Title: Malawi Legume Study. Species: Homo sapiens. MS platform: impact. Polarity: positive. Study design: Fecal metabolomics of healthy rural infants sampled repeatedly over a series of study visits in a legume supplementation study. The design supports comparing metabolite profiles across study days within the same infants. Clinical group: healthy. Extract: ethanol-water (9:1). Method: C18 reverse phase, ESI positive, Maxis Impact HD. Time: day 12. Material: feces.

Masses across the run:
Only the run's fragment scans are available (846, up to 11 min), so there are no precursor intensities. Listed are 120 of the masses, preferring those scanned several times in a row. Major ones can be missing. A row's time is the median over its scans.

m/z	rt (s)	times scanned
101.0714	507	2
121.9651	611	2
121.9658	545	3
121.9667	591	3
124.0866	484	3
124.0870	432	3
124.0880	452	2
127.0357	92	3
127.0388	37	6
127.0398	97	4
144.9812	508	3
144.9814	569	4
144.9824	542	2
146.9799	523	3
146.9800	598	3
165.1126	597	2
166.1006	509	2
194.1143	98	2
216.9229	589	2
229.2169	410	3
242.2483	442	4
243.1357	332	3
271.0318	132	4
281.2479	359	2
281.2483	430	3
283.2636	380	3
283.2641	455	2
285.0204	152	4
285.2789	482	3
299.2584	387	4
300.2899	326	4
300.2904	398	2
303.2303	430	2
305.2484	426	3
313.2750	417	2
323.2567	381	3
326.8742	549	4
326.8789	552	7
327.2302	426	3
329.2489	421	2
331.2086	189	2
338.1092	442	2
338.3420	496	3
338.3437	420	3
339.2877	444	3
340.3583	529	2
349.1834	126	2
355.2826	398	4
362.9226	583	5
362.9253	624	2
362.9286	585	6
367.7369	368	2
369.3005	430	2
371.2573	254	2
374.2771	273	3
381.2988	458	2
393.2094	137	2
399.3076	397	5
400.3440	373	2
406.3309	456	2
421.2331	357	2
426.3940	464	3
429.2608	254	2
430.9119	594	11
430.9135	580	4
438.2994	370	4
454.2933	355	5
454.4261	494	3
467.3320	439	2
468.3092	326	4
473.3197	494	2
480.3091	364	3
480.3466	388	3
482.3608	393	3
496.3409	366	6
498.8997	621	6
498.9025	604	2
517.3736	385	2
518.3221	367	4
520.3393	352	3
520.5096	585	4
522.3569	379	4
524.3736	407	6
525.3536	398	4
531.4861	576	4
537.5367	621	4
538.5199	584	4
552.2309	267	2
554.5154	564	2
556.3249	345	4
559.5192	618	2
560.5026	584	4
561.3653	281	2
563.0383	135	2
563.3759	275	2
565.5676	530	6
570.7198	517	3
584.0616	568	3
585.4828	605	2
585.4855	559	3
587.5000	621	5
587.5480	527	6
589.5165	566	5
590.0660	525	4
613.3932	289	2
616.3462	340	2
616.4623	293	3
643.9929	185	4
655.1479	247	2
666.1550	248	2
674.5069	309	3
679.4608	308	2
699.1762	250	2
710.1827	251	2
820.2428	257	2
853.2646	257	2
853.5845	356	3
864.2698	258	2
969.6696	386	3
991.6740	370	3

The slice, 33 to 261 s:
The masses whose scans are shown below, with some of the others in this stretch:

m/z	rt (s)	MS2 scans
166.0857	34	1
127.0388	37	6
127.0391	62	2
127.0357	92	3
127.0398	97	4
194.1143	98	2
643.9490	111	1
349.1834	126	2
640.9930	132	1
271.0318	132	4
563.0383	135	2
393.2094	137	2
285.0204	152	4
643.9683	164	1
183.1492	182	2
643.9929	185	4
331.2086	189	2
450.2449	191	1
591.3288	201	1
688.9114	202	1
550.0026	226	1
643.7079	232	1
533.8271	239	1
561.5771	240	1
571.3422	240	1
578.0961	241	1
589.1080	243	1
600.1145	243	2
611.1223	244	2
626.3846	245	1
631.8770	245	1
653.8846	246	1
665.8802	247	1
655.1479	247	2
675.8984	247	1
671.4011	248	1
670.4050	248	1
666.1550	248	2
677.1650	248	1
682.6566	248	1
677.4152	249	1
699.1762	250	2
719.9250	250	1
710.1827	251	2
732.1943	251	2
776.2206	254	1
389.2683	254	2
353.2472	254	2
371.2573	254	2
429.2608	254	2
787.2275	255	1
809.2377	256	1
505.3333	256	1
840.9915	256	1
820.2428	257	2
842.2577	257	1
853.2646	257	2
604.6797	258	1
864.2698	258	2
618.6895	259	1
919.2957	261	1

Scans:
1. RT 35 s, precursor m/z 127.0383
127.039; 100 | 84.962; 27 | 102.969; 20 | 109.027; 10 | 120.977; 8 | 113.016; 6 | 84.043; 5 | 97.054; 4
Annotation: Reads as inorganic or metal-containing ion. Estimated probability 0.80.

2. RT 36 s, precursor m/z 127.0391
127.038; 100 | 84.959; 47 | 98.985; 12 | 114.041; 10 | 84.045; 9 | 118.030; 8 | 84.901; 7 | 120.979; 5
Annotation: Tentative composition C6H7O3+. The call may need more than this one scan.

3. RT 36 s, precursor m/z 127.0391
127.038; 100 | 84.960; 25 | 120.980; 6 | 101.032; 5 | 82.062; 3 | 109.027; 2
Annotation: Tentative composition C6H7O3+.

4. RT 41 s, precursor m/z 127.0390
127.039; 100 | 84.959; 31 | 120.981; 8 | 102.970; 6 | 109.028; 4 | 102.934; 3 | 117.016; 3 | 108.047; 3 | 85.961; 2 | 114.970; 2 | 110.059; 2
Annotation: Tentative composition C6H7O3+.

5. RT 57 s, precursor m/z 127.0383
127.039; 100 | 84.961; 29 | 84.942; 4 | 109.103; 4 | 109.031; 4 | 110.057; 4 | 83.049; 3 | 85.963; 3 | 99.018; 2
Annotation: Ion formula C6H7O3+; adduct and structure open.

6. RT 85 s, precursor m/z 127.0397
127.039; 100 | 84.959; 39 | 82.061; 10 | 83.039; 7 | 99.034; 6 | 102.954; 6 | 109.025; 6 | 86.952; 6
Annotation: Tentative composition C6H7O3+.

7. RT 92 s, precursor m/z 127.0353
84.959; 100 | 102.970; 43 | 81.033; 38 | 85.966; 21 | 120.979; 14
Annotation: Reads as inorganic or metal-containing ion. This scan alone may not settle the call. Estimated probability 0.50.

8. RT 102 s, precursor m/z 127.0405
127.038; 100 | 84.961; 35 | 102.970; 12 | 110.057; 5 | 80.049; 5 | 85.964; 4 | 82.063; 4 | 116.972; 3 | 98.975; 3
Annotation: Reads as inorganic or metal-containing ion. Estimated probability 0.80.

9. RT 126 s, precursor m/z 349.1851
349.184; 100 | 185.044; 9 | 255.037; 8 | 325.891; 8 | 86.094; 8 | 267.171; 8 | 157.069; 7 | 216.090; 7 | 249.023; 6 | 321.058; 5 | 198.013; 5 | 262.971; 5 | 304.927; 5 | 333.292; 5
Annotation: Tentative composition C14H30NaO8+. This ion alone may not settle the call.

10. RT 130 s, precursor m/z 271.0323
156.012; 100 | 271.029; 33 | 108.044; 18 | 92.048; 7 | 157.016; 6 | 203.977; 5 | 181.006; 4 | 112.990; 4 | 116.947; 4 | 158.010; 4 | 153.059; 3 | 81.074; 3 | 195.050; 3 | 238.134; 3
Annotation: Tentatively sulfamethizole, Cc1nnc(NS(=O)(=O)c2ccc(N)cc2)s1 (C9H10N4O2S2, [M+H]+). Estimated probability 0.52. Class: Benzene and substituted derivatives. This scan alone may not settle the call.
Candidates for C9H10N4O2S2 [M+H]+, with the chance of each:
- sulfamethizole, Cc1nnc(NS(=O)(=O)c2ccc(N)cc2)s1, p=0.52
- other, p=0.48
Assigned peaks:
- 108.044 C6H6NO+ (loss of C3H5N3OS2)
- 156.012 C6H6NO2S+ (loss of C3H5N3S)
- 181.006 C7H5N2O2S+ (loss of C2H6N2S)
- 271.029 precursor

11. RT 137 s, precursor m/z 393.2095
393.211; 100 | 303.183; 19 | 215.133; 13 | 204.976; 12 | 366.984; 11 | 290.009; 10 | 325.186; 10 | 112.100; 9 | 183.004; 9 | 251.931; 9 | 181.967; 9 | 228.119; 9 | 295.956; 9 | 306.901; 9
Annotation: Ion formula C16H34NaO9+; adduct and structure open. This ion alone may not settle the call.

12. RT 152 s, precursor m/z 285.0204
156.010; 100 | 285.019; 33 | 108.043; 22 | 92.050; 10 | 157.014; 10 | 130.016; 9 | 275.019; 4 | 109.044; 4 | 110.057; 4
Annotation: Likely Sulfachloropyridazine, Nc1ccc(S(=O)(=O)Nc2ccc(Cl)nn2)cc1 (C10H9ClN4O2S, [M+H]+). This scan alone may not settle the call. Estimated probability 0.77.
Candidates for C10H9ClN4O2S [M+H]+, with the chance of each:
- Sulfachloropyridazine, Nc1ccc(S(=O)(=O)Nc2ccc(Cl)nn2)cc1, p=0.77
- Sulfaclozine, Nc1ccc(S(=O)(=O)Nc2cncc(Cl)n2)cc1, p=0.10
- other, p=0.13
Assigned peaks:
- 92.050 C6H6N+ from *c1ccc(N)cc1
- 130.016 C4H5ClN3+ from *Nc1ccc(Cl)nn1
- 285.019 precursor

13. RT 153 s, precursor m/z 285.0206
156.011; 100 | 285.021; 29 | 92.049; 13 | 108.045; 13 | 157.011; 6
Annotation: Likely Sulfachloropyridazine, Nc1ccc(S(=O)(=O)Nc2ccc(Cl)nn2)cc1 (C10H9ClN4O2S, [M+H]+). Estimated probability 0.88. Class: Benzene and substituted derivatives.
Candidates for C10H9ClN4O2S [M+H]+, with the chance of each:
- Sulfachloropyridazine, Nc1ccc(S(=O)(=O)Nc2ccc(Cl)nn2)cc1, p=0.88
- Sulfaclozine, Nc1ccc(S(=O)(=O)Nc2cncc(Cl)n2)cc1, p=0.04
- other, p=0.08
Assigned peaks:
- 92.049 C6H6N+ from *c1ccc(N)cc1
- 108.045 C6H6NO+ (loss of C4H4ClN3OS)
- 156.011 C6H6NO2S+ from *S(=O)(=O)c1ccc(N)cc1
- 285.021 precursor

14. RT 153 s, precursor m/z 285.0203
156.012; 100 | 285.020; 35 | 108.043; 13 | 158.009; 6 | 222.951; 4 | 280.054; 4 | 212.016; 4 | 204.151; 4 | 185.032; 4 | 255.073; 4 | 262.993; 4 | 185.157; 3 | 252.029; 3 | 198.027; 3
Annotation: Tentatively Sulfaclozine, Nc1ccc(S(=O)(=O)Nc2cncc(Cl)n2)cc1 (C10H9ClN4O2S, [M+H]+). This scan alone may not settle the call. Estimated probability 0.54.
Candidates for C10H9ClN4O2S [M+H]+, with the chance of each:
- Sulfaclozine, Nc1ccc(S(=O)(=O)Nc2cncc(Cl)n2)cc1, p=0.54
- Sulfachloropyridazine, Nc1ccc(S(=O)(=O)Nc2ccc(Cl)nn2)cc1, p=0.29
- sulfachlorpyrazine, Nc1ccc(S(=O)(=O)Nc2cnc(Cl)cn2)cc1, p=0.04
- other, p=0.13
Assigned peaks:
- 156.012 C6H6NO2S+ (loss of C4H4ClN3)
- 285.020 precursor

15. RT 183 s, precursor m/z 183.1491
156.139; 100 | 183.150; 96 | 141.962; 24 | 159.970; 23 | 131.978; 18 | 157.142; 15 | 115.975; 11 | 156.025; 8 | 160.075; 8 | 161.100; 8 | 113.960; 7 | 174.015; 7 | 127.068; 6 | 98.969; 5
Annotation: Ion C10H19N2O+, likely [M+H]+ of C10H18N2O; structure open. Estimated probability 0.88.
Assigned peaks:
- 156.139 C9H18NO+ (loss of HCN)
- 183.150 precursor

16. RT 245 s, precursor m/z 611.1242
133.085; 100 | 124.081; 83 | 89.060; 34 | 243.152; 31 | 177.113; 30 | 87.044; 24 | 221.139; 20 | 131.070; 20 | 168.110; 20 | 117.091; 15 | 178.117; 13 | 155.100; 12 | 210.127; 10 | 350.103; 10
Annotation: Small ions: 89.060 C4H9O2+, 87.044 C4H7O2+.

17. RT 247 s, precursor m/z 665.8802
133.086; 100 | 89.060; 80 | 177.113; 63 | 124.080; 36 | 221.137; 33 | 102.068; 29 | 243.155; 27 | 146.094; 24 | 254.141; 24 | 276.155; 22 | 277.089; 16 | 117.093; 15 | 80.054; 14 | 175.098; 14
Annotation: Small ions: 89.060 C4H9O2+.

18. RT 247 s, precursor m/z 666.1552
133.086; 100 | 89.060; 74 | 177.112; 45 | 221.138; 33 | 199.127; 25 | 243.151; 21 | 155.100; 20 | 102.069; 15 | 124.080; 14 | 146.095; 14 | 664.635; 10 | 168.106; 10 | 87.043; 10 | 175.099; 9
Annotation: Small ions: 89.060 C4H9O2+, 87.043 C4H7O2+.

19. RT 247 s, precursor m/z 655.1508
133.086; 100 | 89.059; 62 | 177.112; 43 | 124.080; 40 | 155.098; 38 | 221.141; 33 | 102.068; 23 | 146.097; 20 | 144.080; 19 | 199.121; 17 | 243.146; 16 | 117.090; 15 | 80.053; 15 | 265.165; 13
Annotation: Small ions: 146.097 C10H12N+, 89.059 C4H9O2+.

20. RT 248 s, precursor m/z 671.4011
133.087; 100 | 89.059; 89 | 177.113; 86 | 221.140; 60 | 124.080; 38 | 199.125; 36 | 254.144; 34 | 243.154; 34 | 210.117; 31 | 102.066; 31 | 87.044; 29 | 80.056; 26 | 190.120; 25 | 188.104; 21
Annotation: Small ions: 89.059 C4H9O2+, 87.044 C4H7O2+.

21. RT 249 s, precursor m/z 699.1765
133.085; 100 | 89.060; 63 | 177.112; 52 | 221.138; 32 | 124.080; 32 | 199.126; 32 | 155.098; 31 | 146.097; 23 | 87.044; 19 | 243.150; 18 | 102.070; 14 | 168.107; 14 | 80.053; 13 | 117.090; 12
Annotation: Small ions: 146.097 C10H12N+, 89.060 C4H9O2+, 87.044 C4H7O2+.

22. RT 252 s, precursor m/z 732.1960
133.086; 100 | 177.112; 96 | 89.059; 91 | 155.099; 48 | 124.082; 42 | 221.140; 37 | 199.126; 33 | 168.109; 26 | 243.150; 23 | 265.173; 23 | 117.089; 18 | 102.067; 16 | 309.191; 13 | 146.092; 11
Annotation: Tentative composition C37H34NO15+. This scan alone may not settle the call. Estimated probability 0.74.
Assigned peaks:
- 89.059 C4H9O2+
- 133.086 C6H13O3+
- 177.112 C8H17O4+

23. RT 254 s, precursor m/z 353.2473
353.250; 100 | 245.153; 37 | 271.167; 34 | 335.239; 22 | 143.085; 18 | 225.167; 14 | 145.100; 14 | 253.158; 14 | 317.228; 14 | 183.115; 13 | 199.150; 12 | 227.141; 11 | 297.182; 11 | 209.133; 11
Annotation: Ion formula C24H33O2+; adduct and structure open. May be an in-source fragment.

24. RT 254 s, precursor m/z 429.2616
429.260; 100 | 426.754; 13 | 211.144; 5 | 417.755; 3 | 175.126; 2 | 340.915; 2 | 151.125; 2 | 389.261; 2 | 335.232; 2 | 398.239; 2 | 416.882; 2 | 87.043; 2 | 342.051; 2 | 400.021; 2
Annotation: Tentative composition C24H38NaO5+. This scan alone may not settle the call.

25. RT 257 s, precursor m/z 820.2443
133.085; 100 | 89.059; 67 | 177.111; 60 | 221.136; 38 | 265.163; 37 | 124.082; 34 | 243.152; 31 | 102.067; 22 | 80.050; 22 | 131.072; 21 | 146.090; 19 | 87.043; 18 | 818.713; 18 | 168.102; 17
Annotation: Small ions: 89.059 C4H9O2+, 80.050 C5H6N+.

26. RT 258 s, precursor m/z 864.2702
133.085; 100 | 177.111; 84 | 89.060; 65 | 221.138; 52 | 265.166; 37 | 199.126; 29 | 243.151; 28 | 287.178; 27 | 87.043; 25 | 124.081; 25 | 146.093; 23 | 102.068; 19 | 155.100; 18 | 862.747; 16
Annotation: Small ions: 89.060 C4H9O2+, 87.043 C4H7O2+.

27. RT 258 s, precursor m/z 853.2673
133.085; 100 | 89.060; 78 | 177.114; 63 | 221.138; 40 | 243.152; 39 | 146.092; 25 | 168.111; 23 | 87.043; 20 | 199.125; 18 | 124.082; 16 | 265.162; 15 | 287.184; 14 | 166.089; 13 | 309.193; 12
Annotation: Small ions: 89.060 C4H9O2+, 87.043 C4H7O2+.

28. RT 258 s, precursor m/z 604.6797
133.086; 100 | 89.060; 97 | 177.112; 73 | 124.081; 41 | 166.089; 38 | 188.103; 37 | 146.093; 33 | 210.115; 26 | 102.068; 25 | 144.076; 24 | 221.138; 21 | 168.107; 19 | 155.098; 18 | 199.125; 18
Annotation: Small ions: 144.076 C5H10N3O2+, 89.060 C4H9O2+.

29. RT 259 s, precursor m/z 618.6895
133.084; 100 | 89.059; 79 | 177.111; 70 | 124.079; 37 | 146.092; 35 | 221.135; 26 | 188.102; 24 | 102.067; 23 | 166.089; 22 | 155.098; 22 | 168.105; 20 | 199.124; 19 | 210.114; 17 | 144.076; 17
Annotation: Small ions: 144.076 C5H10N3O2+, 89.059 C4H9O2+.

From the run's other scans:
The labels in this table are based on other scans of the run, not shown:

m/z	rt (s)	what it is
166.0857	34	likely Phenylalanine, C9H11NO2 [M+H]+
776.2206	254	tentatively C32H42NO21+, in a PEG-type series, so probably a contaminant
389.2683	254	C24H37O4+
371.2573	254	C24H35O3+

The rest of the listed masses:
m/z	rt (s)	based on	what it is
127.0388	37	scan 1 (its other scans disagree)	probably an inorganic or metal-containing ion
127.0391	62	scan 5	probably C6H7O3+
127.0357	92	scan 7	probably an inorganic or metal-containing ion
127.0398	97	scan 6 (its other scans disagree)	tentatively C6H7O3+
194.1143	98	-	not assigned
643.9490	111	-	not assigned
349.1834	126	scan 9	tentatively C14H30NaO8+
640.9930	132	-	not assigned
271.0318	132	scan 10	tentatively sulfamethizole, C9H10N4O2S2 [M+H]+, often an added standard
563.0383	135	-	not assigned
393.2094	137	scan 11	probably C16H34NaO9+
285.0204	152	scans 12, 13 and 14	likely Sulfachloropyridazine, C10H9ClN4O2S [M+H]+, often an added standard
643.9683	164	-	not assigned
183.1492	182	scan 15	probably C10H18N2O [M+H]+
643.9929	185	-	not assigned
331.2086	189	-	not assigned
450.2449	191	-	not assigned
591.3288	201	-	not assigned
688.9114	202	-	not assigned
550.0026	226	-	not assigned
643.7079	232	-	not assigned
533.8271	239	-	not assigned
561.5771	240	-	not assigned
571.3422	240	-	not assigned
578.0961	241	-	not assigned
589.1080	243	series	likely an ethoxylated polymer, in a series 44.026 Da apart in neutral mass
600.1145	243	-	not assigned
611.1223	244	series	likely an ethoxylated polymer, in a series 44.026 Da apart in neutral mass
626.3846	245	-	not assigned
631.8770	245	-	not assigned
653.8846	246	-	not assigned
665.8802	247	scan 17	not assigned
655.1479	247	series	likely an ethoxylated polymer, in a series 44.026 Da apart in neutral mass
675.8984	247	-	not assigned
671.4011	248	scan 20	not assigned
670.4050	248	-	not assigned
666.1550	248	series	likely an ethoxylated polymer, in a series 44.026 Da apart in neutral mass
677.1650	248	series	likely an ethoxylated polymer, in a series 44.026 Da apart in neutral mass
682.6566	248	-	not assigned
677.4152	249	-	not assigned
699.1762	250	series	likely an ethoxylated polymer, in a series 44.026 Da apart in neutral mass
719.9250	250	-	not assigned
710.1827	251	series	likely an ethoxylated polymer, in a series 44.026 Da apart in neutral mass
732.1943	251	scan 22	tentatively C37H34NO15+, in a PEG-type series, so probably a contaminant
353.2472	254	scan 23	probably C24H33O2+
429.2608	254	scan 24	tentatively C24H38NaO5+
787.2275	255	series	likely an ethoxylated polymer, in a series 44.026 Da apart in neutral mass
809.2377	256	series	likely an ethoxylated polymer, in a series 44.026 Da apart in neutral mass
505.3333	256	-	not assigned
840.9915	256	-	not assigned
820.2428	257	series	likely an ethoxylated polymer, in a series 44.026 Da apart in neutral mass
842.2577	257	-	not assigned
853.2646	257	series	likely an ethoxylated polymer, in a series 44.026 Da apart in neutral mass
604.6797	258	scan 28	not assigned
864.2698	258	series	likely an ethoxylated polymer, in a series 44.026 Da apart in neutral mass
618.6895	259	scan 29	not assigned
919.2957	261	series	likely an ethoxylated polymer, in a series 44.026 Da apart in neutral mass